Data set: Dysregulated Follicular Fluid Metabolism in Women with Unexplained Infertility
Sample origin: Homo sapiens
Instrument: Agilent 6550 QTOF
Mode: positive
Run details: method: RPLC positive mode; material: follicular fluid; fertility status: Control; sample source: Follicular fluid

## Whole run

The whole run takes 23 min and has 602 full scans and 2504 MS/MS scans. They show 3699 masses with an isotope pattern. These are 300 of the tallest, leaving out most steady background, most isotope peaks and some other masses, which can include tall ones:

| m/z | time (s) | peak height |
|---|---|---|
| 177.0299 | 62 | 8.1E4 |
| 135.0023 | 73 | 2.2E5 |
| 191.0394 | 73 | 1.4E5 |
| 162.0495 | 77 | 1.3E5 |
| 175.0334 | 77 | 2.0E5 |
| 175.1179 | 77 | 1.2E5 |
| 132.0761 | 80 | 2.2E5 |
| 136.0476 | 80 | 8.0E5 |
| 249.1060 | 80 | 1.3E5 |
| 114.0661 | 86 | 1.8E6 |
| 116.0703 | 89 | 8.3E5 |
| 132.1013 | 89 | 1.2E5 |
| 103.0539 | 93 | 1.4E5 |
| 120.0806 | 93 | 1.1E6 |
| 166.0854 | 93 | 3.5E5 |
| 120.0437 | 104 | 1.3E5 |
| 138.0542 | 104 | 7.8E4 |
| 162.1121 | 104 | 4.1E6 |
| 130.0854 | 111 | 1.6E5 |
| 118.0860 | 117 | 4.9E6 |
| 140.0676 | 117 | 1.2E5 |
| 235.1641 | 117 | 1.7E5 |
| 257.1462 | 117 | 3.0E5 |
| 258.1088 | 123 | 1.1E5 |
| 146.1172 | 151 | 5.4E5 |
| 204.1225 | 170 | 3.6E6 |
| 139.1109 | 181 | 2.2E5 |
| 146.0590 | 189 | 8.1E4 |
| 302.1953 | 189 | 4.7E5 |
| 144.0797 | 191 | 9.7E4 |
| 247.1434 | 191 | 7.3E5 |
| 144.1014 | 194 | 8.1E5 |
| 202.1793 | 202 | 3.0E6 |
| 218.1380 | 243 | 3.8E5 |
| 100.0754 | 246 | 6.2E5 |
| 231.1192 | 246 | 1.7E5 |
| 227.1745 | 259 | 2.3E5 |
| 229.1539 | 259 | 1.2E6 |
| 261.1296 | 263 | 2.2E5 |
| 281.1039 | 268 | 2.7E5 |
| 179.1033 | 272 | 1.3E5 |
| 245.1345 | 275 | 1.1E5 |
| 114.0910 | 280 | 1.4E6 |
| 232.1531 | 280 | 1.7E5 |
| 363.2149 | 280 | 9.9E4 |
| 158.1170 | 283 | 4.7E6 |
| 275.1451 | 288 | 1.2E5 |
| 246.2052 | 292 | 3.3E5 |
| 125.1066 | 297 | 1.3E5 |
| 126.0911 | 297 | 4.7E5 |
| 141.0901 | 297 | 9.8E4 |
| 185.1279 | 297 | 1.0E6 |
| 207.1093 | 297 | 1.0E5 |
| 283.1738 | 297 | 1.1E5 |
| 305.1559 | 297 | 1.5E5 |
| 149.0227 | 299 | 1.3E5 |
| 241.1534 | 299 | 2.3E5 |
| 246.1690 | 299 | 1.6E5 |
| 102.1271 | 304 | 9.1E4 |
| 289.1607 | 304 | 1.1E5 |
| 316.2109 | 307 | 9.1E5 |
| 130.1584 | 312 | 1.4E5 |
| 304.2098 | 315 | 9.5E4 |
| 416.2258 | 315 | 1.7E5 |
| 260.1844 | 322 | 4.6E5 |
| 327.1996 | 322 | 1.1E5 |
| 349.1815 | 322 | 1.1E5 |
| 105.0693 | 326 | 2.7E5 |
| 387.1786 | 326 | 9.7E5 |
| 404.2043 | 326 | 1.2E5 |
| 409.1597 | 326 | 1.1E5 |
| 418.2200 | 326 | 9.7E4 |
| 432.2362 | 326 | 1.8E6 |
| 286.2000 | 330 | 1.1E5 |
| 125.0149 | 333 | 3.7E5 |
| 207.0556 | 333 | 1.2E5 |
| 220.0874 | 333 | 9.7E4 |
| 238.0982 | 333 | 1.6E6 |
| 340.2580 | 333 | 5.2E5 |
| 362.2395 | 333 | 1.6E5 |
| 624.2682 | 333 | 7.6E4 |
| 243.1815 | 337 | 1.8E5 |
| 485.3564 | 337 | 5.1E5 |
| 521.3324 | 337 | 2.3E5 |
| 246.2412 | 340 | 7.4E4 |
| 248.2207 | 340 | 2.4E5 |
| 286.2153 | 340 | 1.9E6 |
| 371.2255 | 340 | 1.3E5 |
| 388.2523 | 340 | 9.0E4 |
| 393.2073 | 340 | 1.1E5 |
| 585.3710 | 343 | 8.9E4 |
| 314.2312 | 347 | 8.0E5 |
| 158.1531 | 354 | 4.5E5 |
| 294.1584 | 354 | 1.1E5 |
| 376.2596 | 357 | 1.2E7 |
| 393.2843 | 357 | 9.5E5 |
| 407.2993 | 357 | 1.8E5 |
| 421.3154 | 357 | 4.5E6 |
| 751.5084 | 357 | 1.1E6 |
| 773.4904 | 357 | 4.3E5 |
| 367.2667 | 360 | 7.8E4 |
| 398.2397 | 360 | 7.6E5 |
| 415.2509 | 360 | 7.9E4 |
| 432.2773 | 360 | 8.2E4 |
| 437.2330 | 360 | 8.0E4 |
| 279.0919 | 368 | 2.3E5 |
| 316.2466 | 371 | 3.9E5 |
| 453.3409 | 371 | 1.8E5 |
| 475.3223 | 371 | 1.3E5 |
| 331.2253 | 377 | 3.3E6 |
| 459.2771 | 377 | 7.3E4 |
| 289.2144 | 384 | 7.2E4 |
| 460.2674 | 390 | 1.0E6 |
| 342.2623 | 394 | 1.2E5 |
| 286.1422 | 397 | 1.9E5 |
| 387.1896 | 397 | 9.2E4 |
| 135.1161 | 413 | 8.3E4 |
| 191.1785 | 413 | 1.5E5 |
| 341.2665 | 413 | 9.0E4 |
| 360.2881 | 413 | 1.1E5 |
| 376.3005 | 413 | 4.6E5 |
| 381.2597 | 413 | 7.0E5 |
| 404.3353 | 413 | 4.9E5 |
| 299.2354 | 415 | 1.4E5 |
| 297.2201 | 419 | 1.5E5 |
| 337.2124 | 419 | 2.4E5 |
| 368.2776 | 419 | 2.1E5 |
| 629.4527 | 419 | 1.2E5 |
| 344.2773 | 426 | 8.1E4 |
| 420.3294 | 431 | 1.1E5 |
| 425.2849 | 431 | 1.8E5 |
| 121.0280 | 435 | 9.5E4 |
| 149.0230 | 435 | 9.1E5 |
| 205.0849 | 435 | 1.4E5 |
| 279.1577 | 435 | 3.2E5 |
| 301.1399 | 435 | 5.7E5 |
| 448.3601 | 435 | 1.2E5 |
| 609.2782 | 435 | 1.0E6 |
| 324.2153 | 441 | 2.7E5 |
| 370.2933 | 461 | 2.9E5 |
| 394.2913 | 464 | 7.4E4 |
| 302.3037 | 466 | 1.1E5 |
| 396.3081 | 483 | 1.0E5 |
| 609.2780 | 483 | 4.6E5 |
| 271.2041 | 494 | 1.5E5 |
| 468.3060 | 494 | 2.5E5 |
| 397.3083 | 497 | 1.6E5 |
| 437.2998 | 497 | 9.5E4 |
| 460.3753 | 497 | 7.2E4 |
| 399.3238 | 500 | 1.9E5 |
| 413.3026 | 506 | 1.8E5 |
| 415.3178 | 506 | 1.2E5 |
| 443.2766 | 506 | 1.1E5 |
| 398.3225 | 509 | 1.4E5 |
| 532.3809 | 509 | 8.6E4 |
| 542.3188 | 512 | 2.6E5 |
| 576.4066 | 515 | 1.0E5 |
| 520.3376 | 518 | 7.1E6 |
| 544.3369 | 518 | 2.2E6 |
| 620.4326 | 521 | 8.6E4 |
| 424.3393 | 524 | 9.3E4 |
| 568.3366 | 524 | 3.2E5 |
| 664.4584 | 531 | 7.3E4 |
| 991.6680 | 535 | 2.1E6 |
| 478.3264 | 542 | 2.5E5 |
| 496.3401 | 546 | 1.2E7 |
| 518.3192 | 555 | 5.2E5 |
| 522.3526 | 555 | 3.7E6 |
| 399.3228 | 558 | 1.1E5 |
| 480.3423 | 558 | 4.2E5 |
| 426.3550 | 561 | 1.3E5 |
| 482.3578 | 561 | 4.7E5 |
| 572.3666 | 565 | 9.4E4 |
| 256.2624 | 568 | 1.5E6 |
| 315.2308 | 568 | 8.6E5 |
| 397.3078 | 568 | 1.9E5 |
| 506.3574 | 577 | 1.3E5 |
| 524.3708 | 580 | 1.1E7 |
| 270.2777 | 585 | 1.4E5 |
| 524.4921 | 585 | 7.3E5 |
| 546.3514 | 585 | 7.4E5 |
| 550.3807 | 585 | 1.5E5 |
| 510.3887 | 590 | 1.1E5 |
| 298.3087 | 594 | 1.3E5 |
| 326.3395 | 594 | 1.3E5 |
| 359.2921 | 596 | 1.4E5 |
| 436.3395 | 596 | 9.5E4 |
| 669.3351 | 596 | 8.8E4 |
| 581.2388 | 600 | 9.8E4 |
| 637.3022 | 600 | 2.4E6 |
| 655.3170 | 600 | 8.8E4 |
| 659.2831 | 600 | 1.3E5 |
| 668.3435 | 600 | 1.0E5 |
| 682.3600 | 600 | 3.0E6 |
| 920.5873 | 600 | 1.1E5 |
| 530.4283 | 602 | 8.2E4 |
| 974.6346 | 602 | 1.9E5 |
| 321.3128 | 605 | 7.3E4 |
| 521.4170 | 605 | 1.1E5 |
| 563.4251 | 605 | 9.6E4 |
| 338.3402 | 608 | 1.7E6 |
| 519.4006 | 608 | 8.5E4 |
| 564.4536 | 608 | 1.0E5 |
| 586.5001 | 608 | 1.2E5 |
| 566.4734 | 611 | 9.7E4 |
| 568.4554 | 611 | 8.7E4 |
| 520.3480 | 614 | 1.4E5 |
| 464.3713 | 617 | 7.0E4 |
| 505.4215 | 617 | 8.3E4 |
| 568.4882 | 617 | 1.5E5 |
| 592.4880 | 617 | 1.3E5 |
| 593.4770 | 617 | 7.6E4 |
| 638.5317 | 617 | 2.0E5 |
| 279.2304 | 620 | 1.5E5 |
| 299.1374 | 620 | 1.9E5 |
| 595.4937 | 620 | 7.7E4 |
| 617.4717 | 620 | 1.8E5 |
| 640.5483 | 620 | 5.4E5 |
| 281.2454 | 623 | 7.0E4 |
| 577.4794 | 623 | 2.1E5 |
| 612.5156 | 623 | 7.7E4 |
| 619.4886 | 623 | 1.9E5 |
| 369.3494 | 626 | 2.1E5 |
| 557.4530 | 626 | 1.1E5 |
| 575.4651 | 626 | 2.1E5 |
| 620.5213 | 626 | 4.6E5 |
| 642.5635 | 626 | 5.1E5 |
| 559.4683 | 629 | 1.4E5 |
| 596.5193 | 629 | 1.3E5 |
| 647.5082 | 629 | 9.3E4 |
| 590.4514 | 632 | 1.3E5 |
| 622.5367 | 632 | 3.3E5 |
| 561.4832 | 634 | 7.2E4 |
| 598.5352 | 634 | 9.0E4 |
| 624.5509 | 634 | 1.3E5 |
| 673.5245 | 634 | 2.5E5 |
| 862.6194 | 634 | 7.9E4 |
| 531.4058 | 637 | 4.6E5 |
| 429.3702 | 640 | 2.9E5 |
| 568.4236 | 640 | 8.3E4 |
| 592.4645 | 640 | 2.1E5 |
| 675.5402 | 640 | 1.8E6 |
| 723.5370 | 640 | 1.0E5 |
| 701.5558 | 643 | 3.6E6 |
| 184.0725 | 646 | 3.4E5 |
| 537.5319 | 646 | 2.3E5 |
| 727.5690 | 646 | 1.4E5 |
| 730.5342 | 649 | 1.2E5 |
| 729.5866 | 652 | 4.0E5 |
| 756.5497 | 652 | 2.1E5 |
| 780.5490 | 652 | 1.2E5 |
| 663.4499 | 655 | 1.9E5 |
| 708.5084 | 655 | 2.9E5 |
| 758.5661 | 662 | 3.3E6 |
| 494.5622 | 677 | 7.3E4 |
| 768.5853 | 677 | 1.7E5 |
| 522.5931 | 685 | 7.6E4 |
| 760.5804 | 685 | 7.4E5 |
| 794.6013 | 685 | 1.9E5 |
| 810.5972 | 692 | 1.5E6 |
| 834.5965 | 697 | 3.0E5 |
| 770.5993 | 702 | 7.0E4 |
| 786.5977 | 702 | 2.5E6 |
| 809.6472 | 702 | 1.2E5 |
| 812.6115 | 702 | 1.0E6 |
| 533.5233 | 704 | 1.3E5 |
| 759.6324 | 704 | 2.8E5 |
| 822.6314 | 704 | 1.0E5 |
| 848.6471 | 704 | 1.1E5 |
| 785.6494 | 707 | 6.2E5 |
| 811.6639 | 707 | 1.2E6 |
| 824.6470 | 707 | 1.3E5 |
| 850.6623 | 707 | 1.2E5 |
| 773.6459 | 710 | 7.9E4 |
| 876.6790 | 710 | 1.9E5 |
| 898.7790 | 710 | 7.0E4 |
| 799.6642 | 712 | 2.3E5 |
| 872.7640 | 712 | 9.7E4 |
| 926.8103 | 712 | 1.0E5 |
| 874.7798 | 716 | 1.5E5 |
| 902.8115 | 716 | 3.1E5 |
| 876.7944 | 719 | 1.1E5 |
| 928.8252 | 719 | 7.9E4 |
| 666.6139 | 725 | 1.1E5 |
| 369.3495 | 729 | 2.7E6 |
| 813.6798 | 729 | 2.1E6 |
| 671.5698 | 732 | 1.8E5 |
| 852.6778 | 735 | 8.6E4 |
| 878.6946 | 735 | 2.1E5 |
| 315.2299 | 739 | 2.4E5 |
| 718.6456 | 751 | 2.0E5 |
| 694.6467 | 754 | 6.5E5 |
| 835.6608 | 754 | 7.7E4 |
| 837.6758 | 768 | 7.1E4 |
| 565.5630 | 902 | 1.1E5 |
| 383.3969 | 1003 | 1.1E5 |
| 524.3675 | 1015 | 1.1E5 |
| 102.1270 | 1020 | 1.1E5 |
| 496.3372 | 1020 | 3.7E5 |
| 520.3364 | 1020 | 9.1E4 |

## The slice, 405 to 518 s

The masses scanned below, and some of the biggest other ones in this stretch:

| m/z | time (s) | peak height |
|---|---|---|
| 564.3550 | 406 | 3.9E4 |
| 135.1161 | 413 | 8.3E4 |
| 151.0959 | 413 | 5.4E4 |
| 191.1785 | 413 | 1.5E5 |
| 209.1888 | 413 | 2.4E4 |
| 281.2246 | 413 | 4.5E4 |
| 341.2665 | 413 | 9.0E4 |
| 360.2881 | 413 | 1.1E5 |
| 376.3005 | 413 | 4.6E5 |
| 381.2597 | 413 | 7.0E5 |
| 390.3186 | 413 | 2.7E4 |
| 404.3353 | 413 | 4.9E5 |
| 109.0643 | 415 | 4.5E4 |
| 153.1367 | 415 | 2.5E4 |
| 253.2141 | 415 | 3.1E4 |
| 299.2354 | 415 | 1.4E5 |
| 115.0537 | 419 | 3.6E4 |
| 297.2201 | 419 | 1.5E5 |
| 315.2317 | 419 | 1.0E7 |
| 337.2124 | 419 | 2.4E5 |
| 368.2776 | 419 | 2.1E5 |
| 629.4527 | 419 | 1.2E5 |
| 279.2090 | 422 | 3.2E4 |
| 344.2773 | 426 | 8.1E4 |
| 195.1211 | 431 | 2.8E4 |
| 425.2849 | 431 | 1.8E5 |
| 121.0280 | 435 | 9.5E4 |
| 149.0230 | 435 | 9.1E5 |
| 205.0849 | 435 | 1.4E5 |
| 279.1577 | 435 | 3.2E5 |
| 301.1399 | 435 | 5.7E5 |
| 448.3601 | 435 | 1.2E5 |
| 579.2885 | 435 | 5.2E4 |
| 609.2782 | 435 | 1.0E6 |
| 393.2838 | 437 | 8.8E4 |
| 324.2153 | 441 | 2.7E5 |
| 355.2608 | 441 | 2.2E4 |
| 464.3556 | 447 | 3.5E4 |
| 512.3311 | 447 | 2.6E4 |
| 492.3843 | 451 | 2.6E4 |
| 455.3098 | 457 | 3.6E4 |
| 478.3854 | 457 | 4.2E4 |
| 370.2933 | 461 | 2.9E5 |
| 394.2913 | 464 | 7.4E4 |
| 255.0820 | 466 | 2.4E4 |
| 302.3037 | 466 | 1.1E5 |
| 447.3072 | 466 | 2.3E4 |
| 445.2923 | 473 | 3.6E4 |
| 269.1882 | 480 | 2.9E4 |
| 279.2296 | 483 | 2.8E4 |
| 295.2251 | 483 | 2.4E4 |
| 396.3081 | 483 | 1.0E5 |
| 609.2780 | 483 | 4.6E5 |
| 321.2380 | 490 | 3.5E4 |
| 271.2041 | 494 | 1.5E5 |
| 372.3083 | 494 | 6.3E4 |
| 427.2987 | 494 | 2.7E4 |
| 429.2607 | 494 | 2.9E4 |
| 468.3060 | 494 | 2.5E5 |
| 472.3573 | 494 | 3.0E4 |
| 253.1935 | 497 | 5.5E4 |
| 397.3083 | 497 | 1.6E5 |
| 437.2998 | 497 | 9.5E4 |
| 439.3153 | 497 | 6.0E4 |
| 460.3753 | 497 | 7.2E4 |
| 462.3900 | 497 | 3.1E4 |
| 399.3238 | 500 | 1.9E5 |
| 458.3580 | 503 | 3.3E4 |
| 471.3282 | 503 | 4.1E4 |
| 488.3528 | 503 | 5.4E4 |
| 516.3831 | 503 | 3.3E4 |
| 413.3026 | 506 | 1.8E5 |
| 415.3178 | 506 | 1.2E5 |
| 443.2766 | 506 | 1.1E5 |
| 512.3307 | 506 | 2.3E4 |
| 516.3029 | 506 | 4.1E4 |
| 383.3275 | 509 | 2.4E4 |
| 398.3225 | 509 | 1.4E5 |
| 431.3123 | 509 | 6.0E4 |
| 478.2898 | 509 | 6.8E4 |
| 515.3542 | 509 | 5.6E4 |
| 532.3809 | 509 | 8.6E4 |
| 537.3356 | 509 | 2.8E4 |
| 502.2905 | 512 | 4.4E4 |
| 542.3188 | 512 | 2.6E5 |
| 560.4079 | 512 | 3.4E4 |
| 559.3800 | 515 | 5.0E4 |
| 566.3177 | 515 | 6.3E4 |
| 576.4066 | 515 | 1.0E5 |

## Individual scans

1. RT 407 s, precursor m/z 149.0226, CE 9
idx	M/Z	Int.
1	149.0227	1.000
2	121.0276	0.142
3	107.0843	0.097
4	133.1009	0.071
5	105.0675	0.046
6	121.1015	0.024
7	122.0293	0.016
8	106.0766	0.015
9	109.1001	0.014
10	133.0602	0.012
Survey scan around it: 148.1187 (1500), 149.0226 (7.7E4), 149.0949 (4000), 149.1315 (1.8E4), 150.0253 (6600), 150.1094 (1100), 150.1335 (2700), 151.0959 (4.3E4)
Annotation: Tentative composition C8H5O3+.

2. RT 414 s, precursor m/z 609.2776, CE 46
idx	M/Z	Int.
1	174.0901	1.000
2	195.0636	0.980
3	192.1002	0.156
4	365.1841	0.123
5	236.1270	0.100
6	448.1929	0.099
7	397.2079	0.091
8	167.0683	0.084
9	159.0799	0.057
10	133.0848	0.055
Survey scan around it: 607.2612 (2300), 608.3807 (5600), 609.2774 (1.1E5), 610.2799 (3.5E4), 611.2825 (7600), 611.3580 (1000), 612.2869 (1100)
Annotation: Formula C33H40N2O9, ion [M+H]+. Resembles Reserpine (COC(=O)C1C2CC3c4[nH]c5cc(OC)ccc5c4CCN3CC2CC(OC(=O)c2cc(OC)c(OC)c(OC)c2)C1OC) but not peak for peak; possibly an isomer.
Peak assignments:
  167.0683 C9H11O3+
  174.0901 C11H12NO+
  192.1002 C11H14NO2+
  195.0636 C10H11O4+
  236.1270 C13H18NO3+
  365.1841 C22H25N2O3+
  397.2079 C23H29N2O4+
  448.1929 C23H30NO8+ loss of C10H11NO

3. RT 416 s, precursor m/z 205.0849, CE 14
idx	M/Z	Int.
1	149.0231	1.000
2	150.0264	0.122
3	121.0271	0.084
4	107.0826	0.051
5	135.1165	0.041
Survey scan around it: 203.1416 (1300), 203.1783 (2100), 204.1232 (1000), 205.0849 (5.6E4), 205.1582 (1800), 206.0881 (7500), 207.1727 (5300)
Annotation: Ion formula C12H13O3+; adduct and structure open.
Peak assignments:
  121.0271 C7H5O2+ loss of C5H8O
  149.0231 C8H5O3+ loss of C4H8

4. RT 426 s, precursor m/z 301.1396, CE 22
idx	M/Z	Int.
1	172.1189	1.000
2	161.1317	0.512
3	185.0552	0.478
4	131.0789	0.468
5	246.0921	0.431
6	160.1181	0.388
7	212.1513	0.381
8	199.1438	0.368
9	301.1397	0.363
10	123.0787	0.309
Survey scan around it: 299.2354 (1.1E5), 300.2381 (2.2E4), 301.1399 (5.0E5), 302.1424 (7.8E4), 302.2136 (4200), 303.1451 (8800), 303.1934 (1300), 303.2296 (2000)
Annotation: Tentative composition C16H22NaO4+. This scan alone may not settle the call. Much of the strong signal is not assigned to this ion.

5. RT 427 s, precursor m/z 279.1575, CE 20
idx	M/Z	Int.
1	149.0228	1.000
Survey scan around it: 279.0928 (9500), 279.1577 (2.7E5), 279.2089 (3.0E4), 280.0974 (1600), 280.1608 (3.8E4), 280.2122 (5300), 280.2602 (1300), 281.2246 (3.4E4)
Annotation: Elutes with scan 4, and together they fit one molecule, C16H22O4, as [M+Na]+ there and [M+H]+ here. So this ion is probably C16H23O4+.
Structure candidates for C16H22O4 [M+H]+, most likely first:
  Dibutyl phthalate, CCCCOC(=O)c1ccccc1C(=O)OCCCC, p=0.37
  Diisobutyl phthalate, CC(C)COC(=O)c1ccccc1C(=O)OCC(C)C, p=0.04
  not listed, p=0.59
Peak assignments:
  149.0228 C8H5O3+ loss of C8H18O

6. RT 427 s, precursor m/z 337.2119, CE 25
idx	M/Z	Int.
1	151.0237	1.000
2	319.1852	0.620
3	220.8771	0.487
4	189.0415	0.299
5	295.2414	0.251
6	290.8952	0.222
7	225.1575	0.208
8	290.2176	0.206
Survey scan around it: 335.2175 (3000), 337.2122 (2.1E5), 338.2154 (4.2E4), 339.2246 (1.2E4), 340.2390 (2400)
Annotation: Ion formula C21H30NaO2+; adduct and structure open. This ion alone may not settle the call. Much of the strong signal is not assigned to this ion.

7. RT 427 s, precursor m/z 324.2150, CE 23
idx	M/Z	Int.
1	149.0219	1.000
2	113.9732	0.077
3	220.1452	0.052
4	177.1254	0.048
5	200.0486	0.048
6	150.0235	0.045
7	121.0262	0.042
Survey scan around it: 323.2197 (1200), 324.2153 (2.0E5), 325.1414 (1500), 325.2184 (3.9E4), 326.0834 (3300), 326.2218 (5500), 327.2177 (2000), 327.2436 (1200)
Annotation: [M+NH4]+ of C18H26O4; a weak lead is Dipentyl phthalate, CCCCCOC(=O)c1ccccc1C(=O)OCCCCC or something close to it.
Structure candidates for C18H26O4 [M+NH4]+, most likely first:
  Dipentyl phthalate, CCCCCOC(=O)c1ccccc1C(=O)OCCCCC, p=0.43
  not listed, p=0.57
Peak assignments:
  149.0219 C8H5O3+
  177.1254 C12H17O+ loss of C6H13NO3

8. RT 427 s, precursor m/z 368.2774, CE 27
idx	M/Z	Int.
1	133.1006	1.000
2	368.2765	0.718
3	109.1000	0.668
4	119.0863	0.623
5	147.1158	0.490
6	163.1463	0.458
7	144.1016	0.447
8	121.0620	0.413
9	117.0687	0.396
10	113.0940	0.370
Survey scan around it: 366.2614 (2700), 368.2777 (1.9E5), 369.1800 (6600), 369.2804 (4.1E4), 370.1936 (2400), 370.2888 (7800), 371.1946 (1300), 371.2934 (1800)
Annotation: Ion formula C21H38NO4+; adduct and structure open.
Peak assignments:
  109.1000 C8H13+
  117.0687 C9H9+
  133.1006 C10H13+
  144.1016 C7H14NO2+
  147.1158 C11H15+
  163.1463 C12H19+
  368.2765 C21H38NO4+ precursor

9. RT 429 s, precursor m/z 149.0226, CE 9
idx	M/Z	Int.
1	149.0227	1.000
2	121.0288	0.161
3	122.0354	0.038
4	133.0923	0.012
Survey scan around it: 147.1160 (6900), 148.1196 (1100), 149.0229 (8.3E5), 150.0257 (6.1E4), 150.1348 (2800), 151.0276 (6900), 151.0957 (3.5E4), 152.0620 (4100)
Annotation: Ion formula C8H5O3+; adduct and structure open. May be an in-source fragment.

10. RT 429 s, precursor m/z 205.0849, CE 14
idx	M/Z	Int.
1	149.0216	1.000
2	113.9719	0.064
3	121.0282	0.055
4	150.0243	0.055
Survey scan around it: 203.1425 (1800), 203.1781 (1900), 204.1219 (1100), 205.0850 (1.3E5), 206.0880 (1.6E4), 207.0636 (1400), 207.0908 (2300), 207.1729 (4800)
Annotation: Ion formula C12H13O3+; adduct and structure open.
Structure candidates for C12H14O4 [M+H-H2O]+, most likely first:
  Monobutyl phthalate, CCCCOC(=O)c1ccccc1C(=O)O, p=0.41
  not listed, p=0.59
Peak assignments:
  121.0282 C7H5O2+ loss of C5H8O
  149.0216 C8H5O3+ loss of C4H8

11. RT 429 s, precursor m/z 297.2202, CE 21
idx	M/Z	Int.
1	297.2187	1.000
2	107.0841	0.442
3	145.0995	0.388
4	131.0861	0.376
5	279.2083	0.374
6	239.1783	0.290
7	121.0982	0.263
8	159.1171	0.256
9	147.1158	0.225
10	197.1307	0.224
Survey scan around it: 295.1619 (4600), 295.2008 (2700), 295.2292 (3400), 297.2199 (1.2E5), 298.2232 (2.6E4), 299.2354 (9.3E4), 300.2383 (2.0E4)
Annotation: Ion formula C21H29O+; adduct and structure open.
Structure candidates, most likely first:
  16-Dehydropregnenolone, CC(=O)C1=CCC2C3CC=C4CC(O)CCC4(C)C3CCC12C as [M+H-H2O]+, p=0.11
  CC(=O)C1=CCC2C3=CC=C4CCCCC4(C)C3CCC12C as [M+H]+, p=0.05
  not listed, p=0.84
Peak assignments:
  107.0841 C8H11+ loss of C13H18O
  145.0995 C11H13+ loss of C10H16O
  147.1158 C11H15+ loss of C10H14O
  197.1307 C15H17+ loss of C6H12O
  239.1783 C18H23+ loss of C3H6O
  279.2083 C21H27+ loss of H2O
  297.2187 C21H29O+ precursor

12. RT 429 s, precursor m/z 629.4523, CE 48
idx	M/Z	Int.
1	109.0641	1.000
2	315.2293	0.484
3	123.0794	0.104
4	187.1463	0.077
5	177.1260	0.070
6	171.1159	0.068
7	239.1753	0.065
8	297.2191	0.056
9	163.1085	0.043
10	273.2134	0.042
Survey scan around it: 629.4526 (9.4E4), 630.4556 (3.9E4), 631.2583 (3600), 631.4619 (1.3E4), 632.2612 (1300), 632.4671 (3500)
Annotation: Ion formula C42H61O4+; adduct and structure open.
Peak assignments:
  109.0641 C7H9O+
  123.0794 C8H11O+
  171.1159 C13H15+
  177.1260 C12H17O+
  187.1463 C14H19+
  297.2191 C21H29O+
  315.2293 C21H31O2+

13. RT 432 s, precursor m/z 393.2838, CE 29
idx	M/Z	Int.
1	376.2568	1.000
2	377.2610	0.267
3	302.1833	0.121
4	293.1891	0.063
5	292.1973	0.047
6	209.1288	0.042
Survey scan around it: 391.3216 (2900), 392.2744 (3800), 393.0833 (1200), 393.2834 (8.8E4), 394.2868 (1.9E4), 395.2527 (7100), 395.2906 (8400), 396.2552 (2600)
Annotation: Ion formula C21H37N4O3+; adduct and structure open. This ion alone may not settle the call.
Peak assignments:
  376.2568 C21H34N3O3+ loss of NH3

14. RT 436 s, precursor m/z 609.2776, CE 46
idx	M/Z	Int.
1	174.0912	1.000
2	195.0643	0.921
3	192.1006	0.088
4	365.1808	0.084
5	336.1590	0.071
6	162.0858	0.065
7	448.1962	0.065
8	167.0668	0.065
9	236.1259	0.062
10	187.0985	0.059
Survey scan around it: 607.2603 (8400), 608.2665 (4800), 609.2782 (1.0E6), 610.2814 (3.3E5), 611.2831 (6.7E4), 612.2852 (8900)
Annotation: Reserpine, COC(=O)C1C2CC3c4[nH]c5cc(OC)ccc5c4CCN3CC2CC(OC(=O)c2cc(OC)c(OC)c(OC)c2)C1OC or a close isomer (C33H40N2O9, [M+H]+).
Structure candidates for C33H40N2O9 [M+H]+, most likely first:
  Reserpine, COC(=O)C1C2CC3c4[nH]c5cc(OC)ccc5c4CCN3CC2CC(OC(=O)c2cc(OC)c(OC)c(OC)c2)C1OC, p=0.45
  Methoserpidine, COC(=O)C1C2CC3c4[nH]c5ccc(OC)cc5c4CCN3CC2CC(OC(=O)c2cc(OC)c(OC)c(OC)c2)C1OC, p=0.09
  not listed, p=0.46
Peak assignments:
  174.0912 C11H12NO+
  192.1006 C11H14NO2+
  195.0643 C10H11O4+
  236.1259 C13H18NO3+
  336.1590 C21H22NO3+

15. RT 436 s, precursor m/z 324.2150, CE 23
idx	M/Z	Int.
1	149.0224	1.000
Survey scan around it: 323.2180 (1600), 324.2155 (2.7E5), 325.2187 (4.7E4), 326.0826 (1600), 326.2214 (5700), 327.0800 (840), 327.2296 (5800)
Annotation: Ion formula C18H30NO4+; adduct and structure open. Class: Benzene and substituted derivatives.
Peak assignments:
  149.0224 C8H5O3+

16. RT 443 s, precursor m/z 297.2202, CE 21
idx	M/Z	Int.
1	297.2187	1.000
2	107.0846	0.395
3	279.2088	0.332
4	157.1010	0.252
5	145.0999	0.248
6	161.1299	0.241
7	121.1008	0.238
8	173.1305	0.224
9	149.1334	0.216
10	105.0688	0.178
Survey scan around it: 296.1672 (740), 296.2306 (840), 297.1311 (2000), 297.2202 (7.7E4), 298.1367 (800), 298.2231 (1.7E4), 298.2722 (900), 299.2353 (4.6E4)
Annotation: Ion formula C21H29O+; adduct and structure open.
Structure candidates, most likely first:
  16-Dehydropregnenolone, CC(=O)C1=CCC2C3CC=C4CC(O)CCC4(C)C3CCC12C as [M+H-H2O]+, p=0.11
  CC(=O)C1=CCC2C3=CC=C4CCCCC4(C)C3CCC12C as [M+H]+, p=0.05
  not listed, p=0.84
Peak assignments:
  105.0688 C8H9+ loss of C13H20O
  107.0846 C8H11+ loss of C13H18O
  121.1008 C9H13+ loss of C12H16O
  145.0999 C11H13+ loss of C10H16O
  157.1010 C12H13+ loss of C9H16O
  173.1305 C13H17+ loss of C8H12O
  279.2088 C21H27+ loss of H2O
  297.2187 C21H29O+ precursor

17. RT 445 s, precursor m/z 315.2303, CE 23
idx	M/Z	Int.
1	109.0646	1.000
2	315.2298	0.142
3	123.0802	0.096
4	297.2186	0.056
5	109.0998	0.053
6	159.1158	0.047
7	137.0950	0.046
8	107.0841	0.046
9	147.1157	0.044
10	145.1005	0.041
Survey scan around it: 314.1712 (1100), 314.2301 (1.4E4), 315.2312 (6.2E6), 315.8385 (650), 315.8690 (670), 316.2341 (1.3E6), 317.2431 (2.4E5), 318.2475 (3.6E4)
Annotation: Ion formula C21H31O2+; adduct and structure open.
Peak assignments:
  107.0841 C8H11+
  109.0646 C7H9O+
  109.0998 C8H13+
  123.0802 C8H11O+ loss of C13H20O
  137.0950 C9H13O+ loss of C12H18O
  145.1005 C11H13+ loss of C10H18O2
  147.1157 C11H15+ loss of C10H16O2
  159.1158 C12H15+ loss of C9H16O2
  297.2186 C21H29O+ loss of H2O
  315.2298 C21H31O2+ precursor

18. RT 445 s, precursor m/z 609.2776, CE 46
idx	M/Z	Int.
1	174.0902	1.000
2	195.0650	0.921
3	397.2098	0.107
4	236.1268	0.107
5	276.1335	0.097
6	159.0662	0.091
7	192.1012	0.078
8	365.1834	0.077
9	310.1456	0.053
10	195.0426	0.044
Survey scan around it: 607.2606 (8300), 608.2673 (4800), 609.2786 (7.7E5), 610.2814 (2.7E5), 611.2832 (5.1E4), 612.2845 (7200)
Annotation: Reserpine, COC(=O)C1C2CC3c4[nH]c5cc(OC)ccc5c4CCN3CC2CC(OC(=O)c2cc(OC)c(OC)c(OC)c2)C1OC or a close isomer (C33H40N2O9, [M+H]+).
Structure candidates for C33H40N2O9 [M+H]+, most likely first:
  Reserpine, COC(=O)C1C2CC3c4[nH]c5cc(OC)ccc5c4CCN3CC2CC(OC(=O)c2cc(OC)c(OC)c(OC)c2)C1OC, p=0.45
  Methoserpidine, COC(=O)C1C2CC3c4[nH]c5ccc(OC)cc5c4CCN3CC2CC(OC(=O)c2cc(OC)c(OC)c(OC)c2)C1OC, p=0.09
  not listed, p=0.46
Peak assignments:
  174.0902 C11H12NO+
  192.1012 C11H14NO2+
  195.0426 C13H7O2+
  236.1268 C13H18NO3+
  365.1834 C22H25N2O3+
  397.2098 C23H29N2O4+

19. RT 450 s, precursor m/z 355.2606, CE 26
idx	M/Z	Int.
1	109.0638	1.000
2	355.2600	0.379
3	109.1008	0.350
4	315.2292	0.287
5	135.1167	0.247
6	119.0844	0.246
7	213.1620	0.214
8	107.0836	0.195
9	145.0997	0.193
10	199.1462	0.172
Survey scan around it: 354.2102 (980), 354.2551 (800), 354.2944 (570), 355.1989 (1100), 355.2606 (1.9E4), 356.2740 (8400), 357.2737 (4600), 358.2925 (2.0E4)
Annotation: Tentative composition C24H35O2+.
Peak assignments:
  109.0638 C7H9O+
  109.1008 C8H13+
  119.0844 C9H11+
  135.1167 C10H15+
  145.0997 C11H13+
  199.1462 C15H19+ loss of C9H16O2
  213.1620 C16H21+ loss of C8H14O2
  315.2292 C21H31O2+ loss of C3H4
  355.2600 C24H35O2+ precursor

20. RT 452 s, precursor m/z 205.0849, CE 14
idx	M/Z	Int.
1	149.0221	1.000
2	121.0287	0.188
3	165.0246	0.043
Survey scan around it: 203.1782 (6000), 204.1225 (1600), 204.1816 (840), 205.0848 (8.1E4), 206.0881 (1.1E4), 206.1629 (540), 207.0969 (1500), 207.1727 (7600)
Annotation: [M+H-H2O]+ of C12H14O4, probably Monobutyl phthalate, CCCCOC(=O)c1ccccc1C(=O)O. Class: Benzene and substituted derivatives.
Structure candidates for C12H14O4 [M+H-H2O]+, most likely first:
  Monobutyl phthalate, CCCCOC(=O)c1ccccc1C(=O)O, p=0.75
  not listed, p=0.25
Peak assignments:
  149.0221 C8H5O3+ (piece *C(=O)c1ccccc1C(=O)O)

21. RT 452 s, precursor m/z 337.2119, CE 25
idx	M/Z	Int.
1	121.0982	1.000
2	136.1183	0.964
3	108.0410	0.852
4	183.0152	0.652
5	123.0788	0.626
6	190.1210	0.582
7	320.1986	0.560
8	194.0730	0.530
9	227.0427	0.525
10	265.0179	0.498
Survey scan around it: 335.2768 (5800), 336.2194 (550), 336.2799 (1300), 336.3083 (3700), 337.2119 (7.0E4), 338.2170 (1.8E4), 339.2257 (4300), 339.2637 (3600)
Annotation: Ion formula C21H30NaO2+; adduct and structure open. This ion alone may not settle the call. Much of the strong signal is not assigned to this ion.

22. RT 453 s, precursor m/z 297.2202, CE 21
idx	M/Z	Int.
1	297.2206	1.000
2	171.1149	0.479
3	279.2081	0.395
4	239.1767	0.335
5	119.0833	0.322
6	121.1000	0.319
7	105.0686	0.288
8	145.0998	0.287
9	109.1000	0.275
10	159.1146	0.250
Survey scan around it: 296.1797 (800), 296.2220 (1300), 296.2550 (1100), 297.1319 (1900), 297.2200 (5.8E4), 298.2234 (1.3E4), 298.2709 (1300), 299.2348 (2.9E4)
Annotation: Tentative composition C21H29O+.
Peak assignments:
  105.0686 C8H9+ loss of C13H20O
  109.1000 C8H13+ loss of C13H16O
  121.1000 C9H13+ loss of C12H16O
  145.0998 C11H13+ loss of C10H16O
  171.1149 C13H15+ loss of C8H14O
  279.2081 C21H27+ loss of H2O
  297.2206 C21H29O+ precursor

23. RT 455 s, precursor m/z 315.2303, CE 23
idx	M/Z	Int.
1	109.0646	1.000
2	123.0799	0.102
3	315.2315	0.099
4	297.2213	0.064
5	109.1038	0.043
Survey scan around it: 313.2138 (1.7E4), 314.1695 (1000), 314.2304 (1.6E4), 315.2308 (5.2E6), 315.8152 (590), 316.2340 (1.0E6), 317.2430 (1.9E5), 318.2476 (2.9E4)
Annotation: Tentatively progesterone, CC(=O)C1CCC2C3CCC4=CC(=O)CCC4(C)C3CCC12C (C21H30O2, [M+H]+). Class: Steroids and steroid derivatives.
Structure candidates for C21H30O2 [M+H]+, most likely first:
  progesterone, CC(=O)C1CCC2C3CCC4=CC(=O)CCC4(C)C3CCC12C, p=0.59
  C=C1CCC(O)CC1=CC=C1CCCC2(C)C(C(C)=O)CCC12, p=0.08
  CC(=O)C1CCC2C1CCC1(C)C2CCC2=CC(=O)CCC21C, p=0.07
  CC(C)C12CCC3C(CCC4=CC(=O)CCC43C)C1CCC2=O, p=0.04
  not listed, p=0.22
Peak assignments:
  109.0646 C7H9O+
  123.0799 C8H11O+ loss of C13H20O
  315.2315 C21H31O2+ precursor

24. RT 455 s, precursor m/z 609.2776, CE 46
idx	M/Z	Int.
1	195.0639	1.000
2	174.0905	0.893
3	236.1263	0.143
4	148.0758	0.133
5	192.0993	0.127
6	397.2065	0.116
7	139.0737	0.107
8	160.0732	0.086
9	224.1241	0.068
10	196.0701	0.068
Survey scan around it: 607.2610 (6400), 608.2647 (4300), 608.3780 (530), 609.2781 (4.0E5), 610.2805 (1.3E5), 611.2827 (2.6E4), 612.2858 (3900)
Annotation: Formula C33H40N2O9, ion [M+H]+. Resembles Reserpine (COC(=O)C1C2CC3c4[nH]c5cc(OC)ccc5c4CCN3CC2CC(OC(=O)c2cc(OC)c(OC)c(OC)c2)C1OC) but not peak for peak; possibly an isomer.
Peak assignments:
  139.0737 C8H11O2+
  174.0905 C11H12NO+
  195.0639 C10H11O4+
  236.1263 C13H18NO3+
  397.2065 C20H31NO7+•

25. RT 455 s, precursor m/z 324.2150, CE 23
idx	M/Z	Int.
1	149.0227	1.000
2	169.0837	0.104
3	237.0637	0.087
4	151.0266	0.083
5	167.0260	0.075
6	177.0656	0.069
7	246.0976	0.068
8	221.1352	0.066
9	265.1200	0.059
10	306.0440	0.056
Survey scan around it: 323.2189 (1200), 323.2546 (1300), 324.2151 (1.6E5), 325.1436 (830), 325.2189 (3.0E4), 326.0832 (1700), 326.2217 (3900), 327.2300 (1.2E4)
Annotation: Tentative composition C18H30NO4+.
Peak assignments:
  149.0227 C8H5O3+

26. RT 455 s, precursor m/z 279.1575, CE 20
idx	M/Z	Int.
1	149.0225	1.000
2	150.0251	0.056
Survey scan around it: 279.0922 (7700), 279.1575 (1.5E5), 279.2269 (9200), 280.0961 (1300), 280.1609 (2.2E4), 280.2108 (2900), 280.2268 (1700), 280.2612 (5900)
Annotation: This mass peaks at the same time as that of scan 4, and the two masses fit one molecule, C16H22O4, as [M+Na]+ there and [M+H]+ here. The ion is then C16H23O4+.
Peak assignments:
  149.0225 C8H5O3+ loss of C8H18O

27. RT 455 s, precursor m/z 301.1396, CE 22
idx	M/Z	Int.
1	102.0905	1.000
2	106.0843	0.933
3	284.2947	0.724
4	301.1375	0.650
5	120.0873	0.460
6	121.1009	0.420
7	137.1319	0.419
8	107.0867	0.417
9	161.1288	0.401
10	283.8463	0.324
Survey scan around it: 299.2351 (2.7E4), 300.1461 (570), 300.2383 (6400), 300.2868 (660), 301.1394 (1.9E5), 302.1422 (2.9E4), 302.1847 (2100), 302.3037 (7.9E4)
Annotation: This mass peaks at the same time as that of scan 5, and the two masses fit one molecule, C16H22O4, as [M+H]+ there and [M+Na]+ here. So this ion is probably C16H22NaO4+.

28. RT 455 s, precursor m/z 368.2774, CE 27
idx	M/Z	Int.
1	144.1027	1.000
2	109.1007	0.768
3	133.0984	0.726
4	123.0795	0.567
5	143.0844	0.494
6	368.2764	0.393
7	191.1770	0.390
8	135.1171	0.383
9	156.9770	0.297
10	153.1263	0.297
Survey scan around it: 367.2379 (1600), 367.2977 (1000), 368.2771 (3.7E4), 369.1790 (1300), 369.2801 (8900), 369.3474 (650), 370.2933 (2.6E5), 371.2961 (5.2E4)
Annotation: Tentative composition C21H38NO4+. This scan alone may not settle the call.

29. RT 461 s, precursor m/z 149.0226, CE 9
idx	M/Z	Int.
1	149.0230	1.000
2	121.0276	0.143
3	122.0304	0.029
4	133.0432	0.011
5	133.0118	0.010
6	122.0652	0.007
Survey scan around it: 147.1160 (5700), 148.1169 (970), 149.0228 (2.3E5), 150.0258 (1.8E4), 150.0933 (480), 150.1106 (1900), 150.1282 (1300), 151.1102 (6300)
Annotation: Ion formula C8H5O3+; adduct and structure open.
Peak assignments:
  121.0276 C7H5O2+ loss of CO
  149.0230 C8H5O3+ precursor

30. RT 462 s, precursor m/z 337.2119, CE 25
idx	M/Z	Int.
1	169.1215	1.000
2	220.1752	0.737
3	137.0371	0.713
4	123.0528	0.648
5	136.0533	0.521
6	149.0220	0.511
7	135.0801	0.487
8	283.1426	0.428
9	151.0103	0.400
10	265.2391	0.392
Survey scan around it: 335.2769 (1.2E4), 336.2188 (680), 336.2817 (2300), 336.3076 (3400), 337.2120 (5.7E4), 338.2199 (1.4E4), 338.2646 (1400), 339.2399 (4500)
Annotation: Appears at about the same time as scan 23, and the two masses fit one molecule, C21H30O2, as [M+H]+ there and [M+Na]+ here. The ion is then C21H30NaO2+.

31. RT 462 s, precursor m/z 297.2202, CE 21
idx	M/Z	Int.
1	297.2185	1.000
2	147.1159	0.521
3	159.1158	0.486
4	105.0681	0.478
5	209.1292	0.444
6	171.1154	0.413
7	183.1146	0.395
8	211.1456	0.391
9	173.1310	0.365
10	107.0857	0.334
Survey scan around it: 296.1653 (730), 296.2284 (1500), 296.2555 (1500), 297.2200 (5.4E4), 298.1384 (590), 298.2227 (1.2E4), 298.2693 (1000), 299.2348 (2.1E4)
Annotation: Tentative composition C21H29O+.
Structure candidates for C21H28O [M+H]+, most likely first:
  CC(=O)C1CCC2C3=CC=C4C=CCCC4(C)C3CCC12C, p=0.14
  CC(=O)C1CCC2C3C=CC4=CC=CCC4(C)C3CCC12C, p=0.07
  CC(=O)C1CCC2C3=CC=C4CCCCC4(C)C3=CCC12C, p=0.07
  not listed, p=0.72
Peak assignments:
  107.0857 C8H11+ loss of C13H18O
  147.1159 C11H15+ loss of C10H14O
  159.1158 C12H15+ loss of C9H14O
  171.1154 C13H15+ loss of C8H14O
  173.1310 C13H17+ loss of C8H12O
  297.2185 C21H29O+ precursor

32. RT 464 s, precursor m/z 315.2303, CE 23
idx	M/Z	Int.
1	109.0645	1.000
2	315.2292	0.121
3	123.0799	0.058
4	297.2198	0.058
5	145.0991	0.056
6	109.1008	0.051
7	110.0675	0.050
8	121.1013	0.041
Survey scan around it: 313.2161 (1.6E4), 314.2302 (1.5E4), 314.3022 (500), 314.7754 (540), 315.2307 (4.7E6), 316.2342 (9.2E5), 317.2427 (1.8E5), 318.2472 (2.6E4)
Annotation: Tentatively progesterone, CC(=O)C1CCC2C3CCC4=CC(=O)CCC4(C)C3CCC12C (C21H30O2, [M+H]+).
Structure candidates for C21H30O2 [M+H]+, most likely first:
  progesterone, CC(=O)C1CCC2C3CCC4=CC(=O)CCC4(C)C3CCC12C, p=0.59
  C=C1CCC(O)CC1=CC=C1CCCC2(C)C(C(C)=O)CCC12, p=0.08
  CC(=O)C1CCC2C1CCC1(C)C2CCC2=CC(=O)CCC21C, p=0.07
  CC(C)C12CCC3C(CCC4=CC(=O)CCC43C)C1CCC2=O, p=0.04
  not listed, p=0.22
Peak assignments:
  109.0645 C7H9O+
  109.1008 C8H13+
  121.1013 C9H13+ loss of C12H18O2
  123.0799 C8H11O+ loss of C13H20O
  297.2198 C21H29O+ loss of H2O
  315.2292 C21H31O2+ precursor

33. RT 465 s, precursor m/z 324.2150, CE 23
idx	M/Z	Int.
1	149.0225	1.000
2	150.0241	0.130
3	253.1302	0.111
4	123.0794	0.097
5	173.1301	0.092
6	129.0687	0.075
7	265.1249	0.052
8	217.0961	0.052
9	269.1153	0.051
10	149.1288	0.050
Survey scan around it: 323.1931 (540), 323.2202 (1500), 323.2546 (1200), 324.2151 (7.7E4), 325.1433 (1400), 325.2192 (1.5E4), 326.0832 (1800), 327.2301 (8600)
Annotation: Tentative composition C18H30NO4+.
Peak assignments:
  123.0794 C8H11O+
  129.0687 C10H9+
  149.0225 C8H5O3+
  253.1302 C13H19NO4+•

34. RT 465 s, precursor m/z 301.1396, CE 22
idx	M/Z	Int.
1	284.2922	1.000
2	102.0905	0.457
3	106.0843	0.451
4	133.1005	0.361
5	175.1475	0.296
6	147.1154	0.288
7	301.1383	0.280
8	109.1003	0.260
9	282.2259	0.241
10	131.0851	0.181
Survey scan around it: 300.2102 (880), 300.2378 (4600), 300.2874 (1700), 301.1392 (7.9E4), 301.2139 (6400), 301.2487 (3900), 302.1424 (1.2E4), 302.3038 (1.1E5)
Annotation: This mass peaks at the same time as that of scan 5, and the two masses fit one molecule, C16H22O4, as [M+H]+ there and [M+Na]+ here. So this ion is probably C16H22NaO4+.

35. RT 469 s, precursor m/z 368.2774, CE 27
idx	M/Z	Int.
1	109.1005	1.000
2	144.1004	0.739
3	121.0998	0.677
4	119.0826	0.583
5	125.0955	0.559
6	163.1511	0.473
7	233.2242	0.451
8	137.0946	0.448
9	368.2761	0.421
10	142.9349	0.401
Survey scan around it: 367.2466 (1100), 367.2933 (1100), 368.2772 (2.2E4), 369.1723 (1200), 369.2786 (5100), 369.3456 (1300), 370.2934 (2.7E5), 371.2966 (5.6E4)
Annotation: Tentative composition C21H38NO4+. This scan alone may not settle the call. Much of the strong signal is not assigned to this ion.

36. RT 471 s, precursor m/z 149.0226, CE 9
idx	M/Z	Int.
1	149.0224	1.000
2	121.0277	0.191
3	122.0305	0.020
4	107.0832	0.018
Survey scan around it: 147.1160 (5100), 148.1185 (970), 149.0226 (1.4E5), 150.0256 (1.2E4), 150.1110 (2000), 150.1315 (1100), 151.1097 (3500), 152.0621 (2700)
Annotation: Ion formula C8H5O3+; adduct and structure open.
Peak assignments:
  121.0277 C7H5O2+ loss of CO
  149.0224 C8H5O3+ precursor

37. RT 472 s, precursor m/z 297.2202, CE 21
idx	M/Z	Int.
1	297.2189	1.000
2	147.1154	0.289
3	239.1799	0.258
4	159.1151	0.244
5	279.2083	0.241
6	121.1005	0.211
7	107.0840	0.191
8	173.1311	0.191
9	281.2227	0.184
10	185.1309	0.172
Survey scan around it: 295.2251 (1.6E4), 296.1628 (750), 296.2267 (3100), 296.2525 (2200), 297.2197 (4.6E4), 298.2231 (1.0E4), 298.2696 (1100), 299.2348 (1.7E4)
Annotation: Ion formula C21H29O+; adduct and structure open.
Peak assignments:
  107.0840 C8H11+ loss of C13H18O
  121.1005 C9H13+ loss of C12H16O
  147.1154 C11H15+ loss of C10H14O
  159.1151 C12H15+ loss of C9H14O
  173.1311 C13H17+ loss of C8H12O
  185.1309 C14H17+ loss of C7H12O
  279.2083 C21H27+ loss of H2O
  297.2189 C21H29O+ precursor

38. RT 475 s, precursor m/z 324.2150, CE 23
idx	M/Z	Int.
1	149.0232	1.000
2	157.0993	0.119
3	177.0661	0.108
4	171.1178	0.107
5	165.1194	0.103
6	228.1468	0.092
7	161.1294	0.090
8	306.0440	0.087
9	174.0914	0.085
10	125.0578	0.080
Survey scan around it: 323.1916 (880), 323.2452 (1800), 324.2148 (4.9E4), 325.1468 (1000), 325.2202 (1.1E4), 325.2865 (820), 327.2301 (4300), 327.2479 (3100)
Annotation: Tentative composition C18H30NO4+.
Peak assignments:
  149.0232 C8H5O3+
  157.0993 C12H13+

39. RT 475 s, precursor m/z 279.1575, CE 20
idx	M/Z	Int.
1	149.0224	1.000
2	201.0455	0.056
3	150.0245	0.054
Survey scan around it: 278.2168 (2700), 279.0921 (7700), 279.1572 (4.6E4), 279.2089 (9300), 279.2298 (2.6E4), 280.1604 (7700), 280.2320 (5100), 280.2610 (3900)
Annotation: This mass peaks at the same time as that of scan 4, and together they fit one molecule, C16H22O4, as [M+Na]+ there and [M+H]+ here. [M+H]+ of C16H22O4; a weak lead is Dibutyl phthalate, CCCCOC(=O)c1ccccc1C(=O)OCCCC or something close to it.
Peak assignments:
  149.0224 C8H5O3+ loss of C8H18O

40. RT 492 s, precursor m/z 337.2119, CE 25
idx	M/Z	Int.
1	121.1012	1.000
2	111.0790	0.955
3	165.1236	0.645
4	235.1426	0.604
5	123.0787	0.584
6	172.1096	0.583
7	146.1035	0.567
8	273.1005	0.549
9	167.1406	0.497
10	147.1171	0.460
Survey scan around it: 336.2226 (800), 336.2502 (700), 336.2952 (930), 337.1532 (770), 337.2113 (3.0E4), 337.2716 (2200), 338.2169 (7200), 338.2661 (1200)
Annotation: This mass peaks at the same time as that of scan 23, and together they fit one molecule, C21H30O2, as [M+H]+ there and [M+Na]+ here. That would make the ion C21H30NaO2+.

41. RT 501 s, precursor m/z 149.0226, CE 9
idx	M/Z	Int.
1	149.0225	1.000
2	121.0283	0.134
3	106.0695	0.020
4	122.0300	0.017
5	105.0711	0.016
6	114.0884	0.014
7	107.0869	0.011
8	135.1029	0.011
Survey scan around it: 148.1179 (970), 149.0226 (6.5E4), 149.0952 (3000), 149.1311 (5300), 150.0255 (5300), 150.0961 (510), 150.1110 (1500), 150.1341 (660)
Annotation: Ion formula C8H5O3+; adduct and structure open. May be an in-source fragment.
Peak assignments:
  121.0283 C7H5O2+ loss of CO
  149.0225 C8H5O3+ precursor

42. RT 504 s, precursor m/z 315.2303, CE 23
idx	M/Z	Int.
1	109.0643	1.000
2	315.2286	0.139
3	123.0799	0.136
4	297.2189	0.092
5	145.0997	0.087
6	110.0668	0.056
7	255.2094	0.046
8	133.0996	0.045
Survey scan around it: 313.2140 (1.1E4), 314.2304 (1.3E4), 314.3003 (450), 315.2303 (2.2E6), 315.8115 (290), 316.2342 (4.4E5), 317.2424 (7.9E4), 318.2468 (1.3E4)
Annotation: Likely progesterone, CC(=O)C1CCC2C3CCC4=CC(=O)CCC4(C)C3CCC12C or a close isomer (C21H30O2, [M+H]+). Class: Steroids and steroid derivatives.
Structure candidates for C21H30O2 [M+H]+, most likely first:
  progesterone, CC(=O)C1CCC2C3CCC4=CC(=O)CCC4(C)C3CCC12C, p=0.29
  C=C1CCC(O)CC1=CC=C1CCCC2(C)C(C(C)=O)CCC12, p=0.08
  CC(=O)C1CCC2C1CCC1(C)C2CCC2=CC(=O)CCC21C, p=0.07
  CC(C)C12CCC3C(CCC4=CC(=O)CCC43C)C1CCC2=O, p=0.04
  not listed, p=0.52
Peak assignments:
  109.0643 C7H9O+
  123.0799 C8H11O+ loss of C13H20O
  133.0996 C10H13+ loss of C11H18O2
  145.0997 C11H13+ loss of C10H18O2
  255.2094 C19H27+ loss of C2H4O2
  297.2189 C21H29O+ loss of H2O
  315.2286 C21H31O2+ precursor

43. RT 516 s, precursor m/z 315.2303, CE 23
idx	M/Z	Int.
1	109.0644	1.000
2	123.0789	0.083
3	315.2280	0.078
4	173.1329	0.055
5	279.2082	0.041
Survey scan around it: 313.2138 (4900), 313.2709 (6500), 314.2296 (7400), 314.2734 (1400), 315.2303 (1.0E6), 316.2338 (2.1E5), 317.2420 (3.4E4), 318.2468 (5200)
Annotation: Tentatively progesterone, CC(=O)C1CCC2C3CCC4=CC(=O)CCC4(C)C3CCC12C (C21H30O2, [M+H]+).
Structure candidates for C21H30O2 [M+H]+, most likely first:
  progesterone, CC(=O)C1CCC2C3CCC4=CC(=O)CCC4(C)C3CCC12C, p=0.59
  C=C1CCC(O)CC1=CC=C1CCCC2(C)C(C(C)=O)CCC12, p=0.08
  CC(=O)C1CCC2C1CCC1(C)C2CCC2=CC(=O)CCC21C, p=0.07
  CC(C)C12CCC3C(CCC4=CC(=O)CCC43C)C1CCC2=O, p=0.04
  not listed, p=0.22
Peak assignments:
  109.0644 C7H9O+
  123.0789 C8H11O+ loss of C13H20O
  279.2082 C21H27+ loss of 2 H2O
  315.2280 C21H31O2+ precursor

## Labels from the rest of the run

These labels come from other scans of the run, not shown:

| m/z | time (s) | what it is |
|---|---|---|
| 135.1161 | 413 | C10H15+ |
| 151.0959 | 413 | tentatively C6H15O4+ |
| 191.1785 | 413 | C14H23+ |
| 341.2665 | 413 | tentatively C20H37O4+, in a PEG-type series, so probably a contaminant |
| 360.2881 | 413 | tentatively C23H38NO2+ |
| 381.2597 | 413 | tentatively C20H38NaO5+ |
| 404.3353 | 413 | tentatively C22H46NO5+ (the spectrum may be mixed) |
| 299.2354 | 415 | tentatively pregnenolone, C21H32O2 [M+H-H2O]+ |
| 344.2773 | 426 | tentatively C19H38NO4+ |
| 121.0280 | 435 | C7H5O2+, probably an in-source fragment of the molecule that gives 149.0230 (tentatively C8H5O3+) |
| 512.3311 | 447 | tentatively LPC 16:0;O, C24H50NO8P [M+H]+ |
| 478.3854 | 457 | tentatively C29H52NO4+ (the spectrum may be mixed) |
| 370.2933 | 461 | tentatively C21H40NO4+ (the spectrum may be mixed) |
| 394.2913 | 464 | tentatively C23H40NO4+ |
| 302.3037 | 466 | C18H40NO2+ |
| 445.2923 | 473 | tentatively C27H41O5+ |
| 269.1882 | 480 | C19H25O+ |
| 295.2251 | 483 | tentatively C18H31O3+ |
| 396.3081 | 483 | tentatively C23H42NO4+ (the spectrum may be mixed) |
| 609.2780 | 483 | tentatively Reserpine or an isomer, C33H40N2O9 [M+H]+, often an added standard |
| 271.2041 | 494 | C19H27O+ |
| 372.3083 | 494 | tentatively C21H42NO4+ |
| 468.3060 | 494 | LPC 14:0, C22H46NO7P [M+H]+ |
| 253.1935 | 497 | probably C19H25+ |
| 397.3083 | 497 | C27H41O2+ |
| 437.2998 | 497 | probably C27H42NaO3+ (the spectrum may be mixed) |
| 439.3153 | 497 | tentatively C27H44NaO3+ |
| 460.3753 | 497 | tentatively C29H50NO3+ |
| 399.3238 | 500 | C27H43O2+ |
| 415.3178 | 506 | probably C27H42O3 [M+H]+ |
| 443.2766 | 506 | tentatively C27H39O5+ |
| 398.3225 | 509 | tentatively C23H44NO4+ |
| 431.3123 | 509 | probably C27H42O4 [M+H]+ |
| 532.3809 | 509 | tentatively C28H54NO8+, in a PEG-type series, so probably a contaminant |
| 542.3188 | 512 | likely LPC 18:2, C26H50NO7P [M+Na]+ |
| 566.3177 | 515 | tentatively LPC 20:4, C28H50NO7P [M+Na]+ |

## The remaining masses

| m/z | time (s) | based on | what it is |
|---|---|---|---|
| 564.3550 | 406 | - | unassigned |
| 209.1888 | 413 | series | probably an ethoxylated polymer, one of a series 44.026 Da apart in neutral mass |
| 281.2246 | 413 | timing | probably [M+H-2H2O]+ of the molecule that gives 299.2354 (tentatively pregnenolone) |
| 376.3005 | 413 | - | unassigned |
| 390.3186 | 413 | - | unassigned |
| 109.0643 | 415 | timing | probably an in-source fragment of the molecule that gives 629.4527 (C42H61O4+) |
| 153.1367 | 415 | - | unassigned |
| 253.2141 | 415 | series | probably an ethoxylated polymer, one of a series 44.026 Da apart in neutral mass |
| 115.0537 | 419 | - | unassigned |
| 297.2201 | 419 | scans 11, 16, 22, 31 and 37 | C21H29O+ |
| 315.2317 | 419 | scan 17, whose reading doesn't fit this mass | unassigned |
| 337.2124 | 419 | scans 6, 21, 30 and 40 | probably C21H30NaO2+ (the spectrum may be mixed) |
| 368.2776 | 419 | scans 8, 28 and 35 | C21H38NO4+ |
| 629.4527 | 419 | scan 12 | C42H61O4+ |
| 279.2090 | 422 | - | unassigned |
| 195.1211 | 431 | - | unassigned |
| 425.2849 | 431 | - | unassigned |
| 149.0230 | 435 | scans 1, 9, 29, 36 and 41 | tentatively C8H5O3+ |
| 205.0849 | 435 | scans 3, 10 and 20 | likely Monobutyl phthalate, C12H14O4 [M+H-H2O]+, usually a lab contaminant |
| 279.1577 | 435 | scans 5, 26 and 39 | tentatively Dibutyl phthalate or an isomer, C16H22O4 [M+H]+, usually a lab contaminant |
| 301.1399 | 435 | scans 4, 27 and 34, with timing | probably [M+Na]+ of the molecule that gives 279.1577 (tentatively Dibutyl phthalate or an isomer), usually a lab contaminant |
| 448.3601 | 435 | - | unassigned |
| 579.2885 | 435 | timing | probably [2M+Na]+ of the molecule that gives 279.1577 (tentatively Dibutyl phthalate or an isomer), usually a lab contaminant |
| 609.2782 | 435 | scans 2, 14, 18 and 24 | Reserpine or an isomer, C33H40N2O9 [M+H]+, often an added standard |
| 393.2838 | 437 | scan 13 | probably C21H37N4O3+ |
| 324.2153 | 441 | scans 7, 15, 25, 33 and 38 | tentatively Dipentyl phthalate or an isomer, C18H26O4 [M+NH4]+, usually a lab contaminant |
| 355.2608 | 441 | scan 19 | tentatively C24H35O2+ |
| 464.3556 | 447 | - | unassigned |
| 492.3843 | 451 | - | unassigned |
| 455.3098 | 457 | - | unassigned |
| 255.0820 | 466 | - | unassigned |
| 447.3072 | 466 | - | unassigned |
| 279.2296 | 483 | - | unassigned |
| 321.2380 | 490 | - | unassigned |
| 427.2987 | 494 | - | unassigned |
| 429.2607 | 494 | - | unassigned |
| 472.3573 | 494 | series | probably an ethoxylated polymer, one of a series 44.026 Da apart in neutral mass |
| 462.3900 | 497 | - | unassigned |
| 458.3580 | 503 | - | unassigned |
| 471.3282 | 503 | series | probably an ethoxylated polymer, one of a series 44.026 Da apart in neutral mass |
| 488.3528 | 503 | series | probably an ethoxylated polymer, one of a series 44.026 Da apart in neutral mass |
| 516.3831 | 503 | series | probably an ethoxylated polymer, one of a series 44.026 Da apart in neutral mass |
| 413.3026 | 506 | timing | probably [M+H-H2O]+ of the molecule that gives 431.3123 (C27H42O4) |
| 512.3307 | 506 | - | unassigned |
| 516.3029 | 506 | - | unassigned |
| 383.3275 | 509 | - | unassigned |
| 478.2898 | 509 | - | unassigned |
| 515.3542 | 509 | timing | probably [M+H]+ of the molecule that gives 532.3809 (tentatively C28H50O8), in a PEG-type series, so probably a contaminant |
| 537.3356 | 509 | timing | probably [M+Na]+ of the molecule that gives 532.3809 (tentatively C28H50O8), in a PEG-type series, so probably a contaminant |
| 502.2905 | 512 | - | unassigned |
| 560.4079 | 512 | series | probably an ethoxylated polymer, one of a series 44.026 Da apart in neutral mass |
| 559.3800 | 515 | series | probably an ethoxylated polymer, one of a series 44.026 Da apart in neutral mass |
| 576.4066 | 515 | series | probably an ethoxylated polymer, one of a series 44.026 Da apart in neutral mass |

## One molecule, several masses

- At 415 s, 2 masses probably come from one molecule, tentatively pregnenolone (C21H32O2): 299.2354 [M+H-H2O]+ and 281.2246 [M+H-2H2O]+.
- At 435 s, 3 masses probably come from one molecule, tentatively Dibutyl phthalate or an isomer (C16H22O4), usually a lab contaminant: 279.1577 [M+H]+, 301.1399 [M+Na]+ and 579.2885 [2M+Na]+.
- At 509 s, 2 masses probably come from one molecule, C27H42O4: 431.3123 [M+H]+ and 413.3026 [M+H-H2O]+.
- At 509 s, 3 masses probably come from one molecule, C28H50O8, in a PEG-type series, so probably a contaminant: 532.3809 [M+NH4]+, 515.3542 [M+H]+ and 537.3356 [M+Na]+.